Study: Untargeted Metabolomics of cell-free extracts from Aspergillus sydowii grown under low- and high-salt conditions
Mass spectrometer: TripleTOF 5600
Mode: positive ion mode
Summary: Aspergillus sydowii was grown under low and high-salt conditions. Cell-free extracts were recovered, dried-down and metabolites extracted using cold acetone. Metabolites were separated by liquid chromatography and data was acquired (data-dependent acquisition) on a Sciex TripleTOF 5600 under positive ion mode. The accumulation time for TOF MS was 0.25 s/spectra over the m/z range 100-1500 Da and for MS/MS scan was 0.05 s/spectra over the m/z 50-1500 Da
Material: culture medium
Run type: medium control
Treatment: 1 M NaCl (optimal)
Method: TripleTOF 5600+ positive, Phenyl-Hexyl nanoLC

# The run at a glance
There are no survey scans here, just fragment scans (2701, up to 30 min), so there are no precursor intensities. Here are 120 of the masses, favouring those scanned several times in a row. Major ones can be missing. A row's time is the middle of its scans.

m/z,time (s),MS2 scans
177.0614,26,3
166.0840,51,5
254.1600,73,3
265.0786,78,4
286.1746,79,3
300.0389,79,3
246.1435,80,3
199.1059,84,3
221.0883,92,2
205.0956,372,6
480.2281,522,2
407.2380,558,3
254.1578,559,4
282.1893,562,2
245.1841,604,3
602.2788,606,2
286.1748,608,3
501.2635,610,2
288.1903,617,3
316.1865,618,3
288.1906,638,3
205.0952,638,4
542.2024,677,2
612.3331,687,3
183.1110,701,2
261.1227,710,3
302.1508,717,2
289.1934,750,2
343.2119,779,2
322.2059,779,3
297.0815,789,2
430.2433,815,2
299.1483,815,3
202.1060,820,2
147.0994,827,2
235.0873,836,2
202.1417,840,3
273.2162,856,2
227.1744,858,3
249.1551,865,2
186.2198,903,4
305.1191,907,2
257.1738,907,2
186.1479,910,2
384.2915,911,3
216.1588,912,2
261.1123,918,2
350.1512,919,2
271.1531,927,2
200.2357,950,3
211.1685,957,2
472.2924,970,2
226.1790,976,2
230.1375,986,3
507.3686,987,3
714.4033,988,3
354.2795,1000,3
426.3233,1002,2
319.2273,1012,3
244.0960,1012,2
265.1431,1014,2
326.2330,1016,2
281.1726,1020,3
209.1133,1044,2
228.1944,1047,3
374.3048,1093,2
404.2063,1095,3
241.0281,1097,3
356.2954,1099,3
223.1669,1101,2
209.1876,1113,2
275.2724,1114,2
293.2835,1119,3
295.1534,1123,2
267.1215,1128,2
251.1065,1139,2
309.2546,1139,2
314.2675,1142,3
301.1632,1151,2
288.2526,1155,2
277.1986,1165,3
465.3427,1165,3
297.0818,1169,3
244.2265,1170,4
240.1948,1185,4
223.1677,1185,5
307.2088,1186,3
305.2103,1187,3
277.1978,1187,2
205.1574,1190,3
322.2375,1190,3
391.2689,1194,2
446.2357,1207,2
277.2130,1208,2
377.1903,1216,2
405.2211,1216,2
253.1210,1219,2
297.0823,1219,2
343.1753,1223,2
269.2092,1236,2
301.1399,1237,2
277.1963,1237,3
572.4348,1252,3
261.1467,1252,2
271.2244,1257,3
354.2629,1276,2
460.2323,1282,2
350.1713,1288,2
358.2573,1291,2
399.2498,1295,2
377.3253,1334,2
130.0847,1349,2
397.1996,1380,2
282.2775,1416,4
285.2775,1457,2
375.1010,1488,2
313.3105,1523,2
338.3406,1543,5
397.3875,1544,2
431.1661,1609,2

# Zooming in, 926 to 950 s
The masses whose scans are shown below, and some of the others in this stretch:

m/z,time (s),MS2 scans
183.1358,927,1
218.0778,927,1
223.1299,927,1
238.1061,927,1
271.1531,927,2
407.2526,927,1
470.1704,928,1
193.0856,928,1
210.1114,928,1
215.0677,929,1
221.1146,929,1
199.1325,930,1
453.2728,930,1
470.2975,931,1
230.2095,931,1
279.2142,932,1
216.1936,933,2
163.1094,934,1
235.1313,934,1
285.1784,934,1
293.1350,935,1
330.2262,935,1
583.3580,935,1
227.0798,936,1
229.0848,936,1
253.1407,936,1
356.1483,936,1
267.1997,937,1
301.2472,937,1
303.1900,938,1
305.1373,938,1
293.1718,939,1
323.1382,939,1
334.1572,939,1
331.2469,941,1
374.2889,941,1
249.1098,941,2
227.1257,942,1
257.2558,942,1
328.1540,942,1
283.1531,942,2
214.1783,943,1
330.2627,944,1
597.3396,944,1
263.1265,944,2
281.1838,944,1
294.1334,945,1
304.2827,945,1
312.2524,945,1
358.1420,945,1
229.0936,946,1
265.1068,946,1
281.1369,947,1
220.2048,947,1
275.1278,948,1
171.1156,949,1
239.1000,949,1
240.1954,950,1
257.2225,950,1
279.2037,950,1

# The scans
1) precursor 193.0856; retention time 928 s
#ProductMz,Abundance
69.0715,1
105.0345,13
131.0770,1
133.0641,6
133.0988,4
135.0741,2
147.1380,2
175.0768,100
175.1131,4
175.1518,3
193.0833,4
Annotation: C11H13O3+; most likely C11H12O3 as [M+H]+. No structure assigned.
Annotated peaks: m/z 105.0345 C7H5O+ | m/z 133.0641 C9H9O+ | m/z 175.0768 C11H11O2+

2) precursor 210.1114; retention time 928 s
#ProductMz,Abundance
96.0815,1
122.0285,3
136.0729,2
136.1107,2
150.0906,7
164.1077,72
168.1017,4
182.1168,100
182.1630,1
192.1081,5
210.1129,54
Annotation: Tentative composition C11H16NO3+.
Annotated peaks: m/z 150.0906 C9H12NO+ | m/z 164.1077 C10H14NO+ | m/z 168.1017 C9H14NO2+ | m/z 182.1168 C10H16NO2+ | m/z 210.1129 C11H16NO3+ (precursor)

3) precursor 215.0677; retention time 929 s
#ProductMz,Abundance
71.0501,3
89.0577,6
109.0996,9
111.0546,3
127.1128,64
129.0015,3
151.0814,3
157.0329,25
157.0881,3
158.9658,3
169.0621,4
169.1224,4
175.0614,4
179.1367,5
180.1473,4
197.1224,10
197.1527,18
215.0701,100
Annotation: Appears at about the same time as scan 1, and together they fit one molecule, C11H12O3, as [M+H]+ there and [M+Na]+ here. The ion is then C11H12NaO3+.

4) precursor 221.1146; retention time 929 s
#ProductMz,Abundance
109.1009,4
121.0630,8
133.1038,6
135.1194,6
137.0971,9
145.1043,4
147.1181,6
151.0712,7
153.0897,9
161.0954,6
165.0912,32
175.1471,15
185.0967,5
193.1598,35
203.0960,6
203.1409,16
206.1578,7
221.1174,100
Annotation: Ion formula C11H18NaO3+; adduct and structure open. This ion alone may not settle the call.

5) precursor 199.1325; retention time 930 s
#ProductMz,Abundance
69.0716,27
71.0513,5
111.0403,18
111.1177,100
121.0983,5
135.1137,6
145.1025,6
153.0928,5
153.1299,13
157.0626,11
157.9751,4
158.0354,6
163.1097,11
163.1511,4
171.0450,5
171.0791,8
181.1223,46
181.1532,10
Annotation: Ion formula C11H19O3+; adduct and structure open. A better scan would help confirm this.
Annotated peaks: m/z 69.0716 C5H9+ | m/z 71.0513 C4H7O+ | m/z 111.1177 C8H15+ | m/z 145.1025 C11H13+ | m/z 153.0928 C9H13O2+ | m/z 153.1299 C10H17O+ | m/z 181.1223 C11H17O2+

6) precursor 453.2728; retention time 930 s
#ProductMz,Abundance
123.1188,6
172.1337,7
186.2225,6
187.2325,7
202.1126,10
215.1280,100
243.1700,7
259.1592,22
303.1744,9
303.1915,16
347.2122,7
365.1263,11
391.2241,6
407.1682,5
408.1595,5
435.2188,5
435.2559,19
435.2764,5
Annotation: Tentative composition C21H41O10+. A better scan would help confirm this.
Annotated peaks: m/z 123.1188 C9H15+ | m/z 215.1280 C11H19O4+ | m/z 347.2122 C17H31O7+ | m/z 435.2559 C21H39O9+

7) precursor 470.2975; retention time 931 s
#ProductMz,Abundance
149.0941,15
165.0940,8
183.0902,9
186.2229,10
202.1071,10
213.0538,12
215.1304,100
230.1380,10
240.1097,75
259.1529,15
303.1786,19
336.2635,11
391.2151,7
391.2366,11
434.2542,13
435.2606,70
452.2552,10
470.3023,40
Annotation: Ion formula C21H44NO10+; adduct and structure open. A better scan would help confirm this.
Annotated peaks: m/z 186.2229 C12H28N+ | m/z 202.1071 C9H16NO4+ | m/z 213.0538 C13H9O3+ | m/z 215.1304 C11H19O4+ | m/z 230.1380 C11H20NO4+ | m/z 240.1097 C8H18NO7+ | m/z 391.2366 C19H35O8+ | m/z 435.2606 C21H39O9+ | m/z 470.3023 C21H44NO10+ (precursor)

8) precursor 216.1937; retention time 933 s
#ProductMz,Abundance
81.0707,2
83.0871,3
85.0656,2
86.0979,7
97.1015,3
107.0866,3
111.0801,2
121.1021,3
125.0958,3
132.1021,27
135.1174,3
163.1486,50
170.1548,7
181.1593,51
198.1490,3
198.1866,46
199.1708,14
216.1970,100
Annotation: Ion formula C12H26NO2+; adduct and structure open.
Annotated peaks: m/z 83.0871 C6H11+ | m/z 86.0979 C5H12N+ | m/z 97.1015 C7H13+ | m/z 107.0866 C8H11+ | m/z 111.0801 C7H11O+ | m/z 121.1021 C9H13+ | m/z 132.1021 C6H14NO2+ | m/z 135.1174 C10H15+ | m/z 163.1486 C12H19+ | m/z 170.1548 C10H20NO+ | m/z 181.1593 C12H21O+ | m/z 198.1866 C12H24NO+ | m/z 199.1708 C12H23O2+ | m/z 216.1970 C12H26NO2+ (precursor)

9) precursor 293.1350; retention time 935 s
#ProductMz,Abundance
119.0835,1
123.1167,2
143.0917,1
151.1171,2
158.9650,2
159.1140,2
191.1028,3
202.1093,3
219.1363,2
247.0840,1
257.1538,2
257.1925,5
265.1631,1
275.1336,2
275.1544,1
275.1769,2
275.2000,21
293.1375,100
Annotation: Ion formula C14H22NaO5+; adduct and structure open. This ion alone may not settle the call.

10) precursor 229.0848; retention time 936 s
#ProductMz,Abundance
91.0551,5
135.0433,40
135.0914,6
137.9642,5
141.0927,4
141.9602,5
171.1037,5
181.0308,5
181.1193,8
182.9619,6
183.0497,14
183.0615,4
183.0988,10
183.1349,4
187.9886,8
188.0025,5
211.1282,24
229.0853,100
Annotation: Tentative composition C14H13O3+. A better scan would help confirm this.

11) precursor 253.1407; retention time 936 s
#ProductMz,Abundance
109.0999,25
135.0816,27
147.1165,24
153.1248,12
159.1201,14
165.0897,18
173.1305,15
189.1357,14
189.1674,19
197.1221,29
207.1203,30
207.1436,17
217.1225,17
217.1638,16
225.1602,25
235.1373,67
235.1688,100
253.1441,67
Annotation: Tentative composition C14H21O4+. This ion alone may not settle the call. Some main peaks are unassigned, so the spectrum may be mixed.

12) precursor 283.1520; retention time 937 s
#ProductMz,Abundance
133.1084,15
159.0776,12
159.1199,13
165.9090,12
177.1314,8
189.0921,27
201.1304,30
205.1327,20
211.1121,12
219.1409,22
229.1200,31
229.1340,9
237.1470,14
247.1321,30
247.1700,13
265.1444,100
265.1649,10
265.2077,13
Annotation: Ion formula C15H23O5+; adduct and structure open.
Structure candidates for C15H22O5 [M+H]+, most likely first: 0.26 artemisinin, CC1CCC2C(C)C(=O)OC3OC4(C)CCC1C32OO4 | 0.74 something else
Annotated peaks: m/z 189.0921 C12H13O2+ | m/z 201.1304 C14H17O+ | m/z 211.1121 C15H15O+ | m/z 219.1409 C14H19O2+ | m/z 237.1470 C14H21O3+ | m/z 247.1321 C15H19O3+ | m/z 265.1444 C15H21O4+

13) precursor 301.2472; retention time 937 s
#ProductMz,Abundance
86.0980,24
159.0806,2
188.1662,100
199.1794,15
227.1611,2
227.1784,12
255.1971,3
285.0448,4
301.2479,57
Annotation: C16H33N2O3+; most likely C16H32N2O3 as [M+H]+. No structure assigned. Class: Carboxylic acids and derivatives.
Structure candidates for C16H32N2O3 [M+H]+, most likely first: 0.10 CCCCOC(=O)C(CC(C)C)NC(=O)C(N)CC(C)C (in silico) | 0.90 something else
Annotated peaks: m/z 86.0980 C5H12N+ | m/z 188.1662 C10H22NO2+ | m/z 199.1794 C11H23N2O+ | m/z 227.1784 C12H23N2O2+ | m/z 301.2479 C16H33N2O3+ (precursor)

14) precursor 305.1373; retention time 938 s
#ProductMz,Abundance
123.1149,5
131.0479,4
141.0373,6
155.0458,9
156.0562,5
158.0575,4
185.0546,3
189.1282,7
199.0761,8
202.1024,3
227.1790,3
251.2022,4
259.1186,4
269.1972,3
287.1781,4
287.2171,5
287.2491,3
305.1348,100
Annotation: Ion formula C15H22NaO5+; adduct and structure open. This ion alone may not settle the call.

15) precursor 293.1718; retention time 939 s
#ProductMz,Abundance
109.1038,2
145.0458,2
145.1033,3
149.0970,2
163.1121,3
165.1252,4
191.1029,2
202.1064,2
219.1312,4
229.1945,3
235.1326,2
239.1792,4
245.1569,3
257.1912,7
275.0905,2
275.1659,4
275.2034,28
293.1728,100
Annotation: Tentative composition C17H25O4+. A better scan would help confirm this.

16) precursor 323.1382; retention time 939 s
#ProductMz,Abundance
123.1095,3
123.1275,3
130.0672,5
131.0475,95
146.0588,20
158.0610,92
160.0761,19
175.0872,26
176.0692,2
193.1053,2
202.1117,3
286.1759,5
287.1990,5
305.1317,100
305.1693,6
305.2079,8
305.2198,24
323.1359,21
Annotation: Tentatively O=C(C=Cc1ccccc1)NCCC1(O)C(=O)Nc2ccccc21 (C19H18N2O3, [M+H]+).
Structure candidates for C19H18N2O3 [M+H]+, most likely first: 0.67 O=C(C=Cc1ccccc1)NCCC1(O)C(=O)Nc2ccccc21 | 0.33 something else
Annotated peaks: m/z 130.0672 C9H8N+ | m/z 131.0475 C4H7N2O3+ | m/z 158.0610 C10H8NO+ | m/z 160.0761 C10H10NO+ | m/z 175.0872 C10H11N2O+ | m/z 305.1317 C19H17N2O2+

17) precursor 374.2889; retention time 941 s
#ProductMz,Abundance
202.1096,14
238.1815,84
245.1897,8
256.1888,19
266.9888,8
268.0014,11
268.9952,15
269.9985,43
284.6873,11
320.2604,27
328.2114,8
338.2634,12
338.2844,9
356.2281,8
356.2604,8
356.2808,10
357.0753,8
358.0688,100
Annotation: Tentative composition C20H40NO5+. This ion alone may not settle the call. Some main peaks are unassigned, so the spectrum may be mixed.

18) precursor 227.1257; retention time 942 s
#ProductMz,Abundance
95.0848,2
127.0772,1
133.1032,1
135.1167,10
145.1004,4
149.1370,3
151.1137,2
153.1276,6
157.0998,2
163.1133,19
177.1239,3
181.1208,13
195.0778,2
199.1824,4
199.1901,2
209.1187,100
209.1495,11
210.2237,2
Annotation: C12H19O4+; most likely C12H18O4 as [M+H]+. No structure assigned.
Annotated peaks: m/z 135.1167 C10H15+ | m/z 153.1276 C10H17O+ | m/z 163.1133 C11H15O+ | m/z 209.1187 C12H17O3+

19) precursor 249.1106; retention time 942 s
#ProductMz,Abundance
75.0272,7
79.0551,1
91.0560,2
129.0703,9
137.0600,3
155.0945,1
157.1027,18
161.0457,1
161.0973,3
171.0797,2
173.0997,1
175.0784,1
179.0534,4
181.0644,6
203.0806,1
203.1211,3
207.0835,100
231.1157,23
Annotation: Tentative composition C12H18NaO4+. This ion alone may not settle the call.

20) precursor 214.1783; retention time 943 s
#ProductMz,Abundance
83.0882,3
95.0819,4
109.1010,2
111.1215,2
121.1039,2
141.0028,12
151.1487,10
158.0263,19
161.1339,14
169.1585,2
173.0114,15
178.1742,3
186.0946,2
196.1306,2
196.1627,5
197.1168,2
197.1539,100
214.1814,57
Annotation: Tentative composition C12H24NO2+. A better scan would help confirm this.
Annotated peaks: m/z 151.1487 C11H19+ | m/z 161.1339 C12H17+ | m/z 197.1539 C12H21O2+ | m/z 214.1814 C12H24NO2+ (precursor)

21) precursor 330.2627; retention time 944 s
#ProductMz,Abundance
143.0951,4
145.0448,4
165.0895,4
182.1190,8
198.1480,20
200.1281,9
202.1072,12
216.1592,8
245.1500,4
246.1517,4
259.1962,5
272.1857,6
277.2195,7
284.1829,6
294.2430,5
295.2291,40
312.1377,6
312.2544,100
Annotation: Tentative composition C18H36NO4+.
Annotated peaks: m/z 198.1480 C11H20NO2+ | m/z 200.1281 C10H18NO3+ | m/z 202.1072 C9H16NO4+ | m/z 216.1592 C11H22NO3+ | m/z 272.1857 C14H26NO4+ | m/z 277.2195 C18H29O2+ | m/z 294.2430 C18H32NO2+ | m/z 295.2291 C18H31O3+ | m/z 312.2544 C18H34NO3+

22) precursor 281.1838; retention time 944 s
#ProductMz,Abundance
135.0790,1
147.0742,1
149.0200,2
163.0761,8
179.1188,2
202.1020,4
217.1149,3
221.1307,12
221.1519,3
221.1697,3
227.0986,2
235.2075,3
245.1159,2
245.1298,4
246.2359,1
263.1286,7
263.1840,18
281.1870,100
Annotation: Tentative composition C15H25N2O3+. A better scan would help confirm this.

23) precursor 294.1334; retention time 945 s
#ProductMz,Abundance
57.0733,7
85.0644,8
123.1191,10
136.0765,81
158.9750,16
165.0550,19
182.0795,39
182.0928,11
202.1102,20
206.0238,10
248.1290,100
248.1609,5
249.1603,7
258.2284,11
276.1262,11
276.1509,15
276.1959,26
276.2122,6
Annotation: C15H20NO5+; most likely C15H19NO5 as [M+H]+. No structure assigned. Class: Carboxylic acids and derivatives.
Annotated peaks: m/z 85.0644 C5H9O+ | m/z 123.1191 C9H15+ | m/z 136.0765 C8H10NO+ | m/z 165.0550 C9H9O3+ | m/z 202.1102 C9H16NO4+ | m/z 248.1290 C14H18NO3+ | m/z 276.1262 C15H18NO4+

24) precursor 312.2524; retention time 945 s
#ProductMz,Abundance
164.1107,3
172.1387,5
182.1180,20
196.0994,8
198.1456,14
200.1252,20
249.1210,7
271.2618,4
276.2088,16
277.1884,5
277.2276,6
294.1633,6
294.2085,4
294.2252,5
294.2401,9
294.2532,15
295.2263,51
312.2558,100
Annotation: Tentative composition C18H34NO3+.

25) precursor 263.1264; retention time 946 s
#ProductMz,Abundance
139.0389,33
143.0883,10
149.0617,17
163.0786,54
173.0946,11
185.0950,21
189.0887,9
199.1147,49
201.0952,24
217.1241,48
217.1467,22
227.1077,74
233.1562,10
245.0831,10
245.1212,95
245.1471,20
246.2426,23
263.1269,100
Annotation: C15H19O4+; most likely C15H18O4 as [M+H]+. No structure assigned.
Annotated peaks: m/z 139.0389 C7H7O3+ | m/z 149.0617 C9H9O2+ | m/z 185.0950 C13H13O+ | m/z 199.1147 C14H15O+ | m/z 217.1241 C14H17O2+ | m/z 227.1077 C15H15O2+ | m/z 245.1212 C15H17O3+ | m/z 263.1269 C15H19O4+ (precursor)

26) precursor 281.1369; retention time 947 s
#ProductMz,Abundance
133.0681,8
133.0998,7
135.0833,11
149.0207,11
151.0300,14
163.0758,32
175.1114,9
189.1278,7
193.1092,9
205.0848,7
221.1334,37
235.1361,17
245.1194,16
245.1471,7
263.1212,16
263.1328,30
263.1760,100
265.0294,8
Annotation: Tentative composition C15H21O5+.

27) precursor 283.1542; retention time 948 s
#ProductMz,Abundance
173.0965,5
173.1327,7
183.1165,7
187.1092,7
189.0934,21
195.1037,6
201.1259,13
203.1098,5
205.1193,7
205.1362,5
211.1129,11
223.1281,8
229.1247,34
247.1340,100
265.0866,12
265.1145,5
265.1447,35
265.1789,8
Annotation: C15H23O5+; most likely C15H22O5 as [M+H]+. No structure assigned. Class: Prenol lipids.
Structure candidates for C15H22O5 [M+H]+, most likely first: 0.26 artemisinin, CC1CCC2C(C)C(=O)OC3OC4(C)CCC1C32OO4 | 0.07 Hymenoxon, C=C1C(=O)OC2CC(C)C3CC(O)OC(O)C3(C)CC12 | 0.04 Chloraeudolide, (rel)-, CC1=C2CC3C(C)(O)CCC(O)C3(C)CC2(O)OC1=O | 0.63 something else
Annotated peaks: m/z 173.0965 C12H13O+ | m/z 173.1327 C13H17+ | m/z 183.1165 C14H15+ | m/z 189.0934 C12H13O2+ | m/z 195.1037 C11H15O3+ | m/z 203.1098 C13H15O2+ | m/z 211.1129 C15H15O+ | m/z 229.1247 C15H17O2+ | m/z 247.1340 C15H19O3+ | m/z 265.1447 C15H21O4+

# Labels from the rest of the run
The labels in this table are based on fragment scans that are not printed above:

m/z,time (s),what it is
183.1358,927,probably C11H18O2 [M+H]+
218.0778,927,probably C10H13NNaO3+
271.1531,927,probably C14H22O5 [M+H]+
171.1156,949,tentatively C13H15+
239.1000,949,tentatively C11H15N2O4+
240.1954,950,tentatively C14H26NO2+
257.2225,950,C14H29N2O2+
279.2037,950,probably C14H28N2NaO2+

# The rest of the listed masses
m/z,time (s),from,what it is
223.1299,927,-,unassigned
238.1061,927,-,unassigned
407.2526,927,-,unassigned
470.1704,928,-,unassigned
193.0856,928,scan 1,probably C11H12O3 [M+H]+
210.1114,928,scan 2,tentatively C11H16NO3+
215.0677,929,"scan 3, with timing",probably [M+Na]+ of the molecule that gives 193.0856 (C11H12O3)
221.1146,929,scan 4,probably C11H18NaO3+
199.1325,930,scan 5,probably C11H19O3+
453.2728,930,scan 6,tentatively C21H41O10+
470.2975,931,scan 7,probably C21H44NO10+
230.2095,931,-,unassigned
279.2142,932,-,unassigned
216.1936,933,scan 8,C12H26NO2+
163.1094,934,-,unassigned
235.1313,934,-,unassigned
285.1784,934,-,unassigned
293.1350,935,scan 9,probably C14H22NaO5+
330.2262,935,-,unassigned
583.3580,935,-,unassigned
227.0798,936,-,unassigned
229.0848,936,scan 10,tentatively C14H13O3+
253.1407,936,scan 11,tentatively C14H21O4+ (the spectrum may be mixed)
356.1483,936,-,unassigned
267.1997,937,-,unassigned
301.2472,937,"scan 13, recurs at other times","probably C16H32N2O3 [M+H]+ (perhaps background, or a peak's tail)"
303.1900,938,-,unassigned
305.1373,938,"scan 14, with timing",probably [M+Na]+ of the molecule that gives 283.1531 (C15H22O5)
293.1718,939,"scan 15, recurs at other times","tentatively C17H25O4+ (perhaps background, or a peak's tail)"
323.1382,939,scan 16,"tentatively O=C(C=Cc1ccccc1)NCCC1(O)C(=O)Nc2ccccc21, C19H18N2O3 [M+H]+"
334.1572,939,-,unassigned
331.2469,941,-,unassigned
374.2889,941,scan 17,tentatively C20H40NO5+ (the spectrum may be mixed)
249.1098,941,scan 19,tentatively C12H18NaO4+
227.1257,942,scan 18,probably C12H18O4 [M+H]+
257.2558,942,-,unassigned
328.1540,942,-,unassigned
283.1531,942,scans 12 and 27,probably C15H22O5 [M+H]+
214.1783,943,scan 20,tentatively C12H24NO2+
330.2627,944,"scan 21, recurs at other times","tentatively C18H36NO4+ (perhaps background, or a peak's tail)"
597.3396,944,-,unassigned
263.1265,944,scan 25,probably C15H18O4 [M+H]+
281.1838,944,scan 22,tentatively C15H25N2O3+
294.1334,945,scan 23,probably C15H19NO5 [M+H]+
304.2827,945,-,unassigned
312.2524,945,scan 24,tentatively C18H34NO3+
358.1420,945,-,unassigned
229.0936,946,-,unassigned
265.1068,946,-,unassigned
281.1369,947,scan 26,tentatively C15H21O5+
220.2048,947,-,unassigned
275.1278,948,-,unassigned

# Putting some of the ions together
- At 928 s, 2 masses probably come from one molecule, C11H12O3: 193.0856 [M+H]+ and 215.0677 [M+Na]+.
- At 942 s, 2 masses probably come from one molecule, C15H22O5: 283.1531 [M+H]+ and 305.1373 [M+Na]+.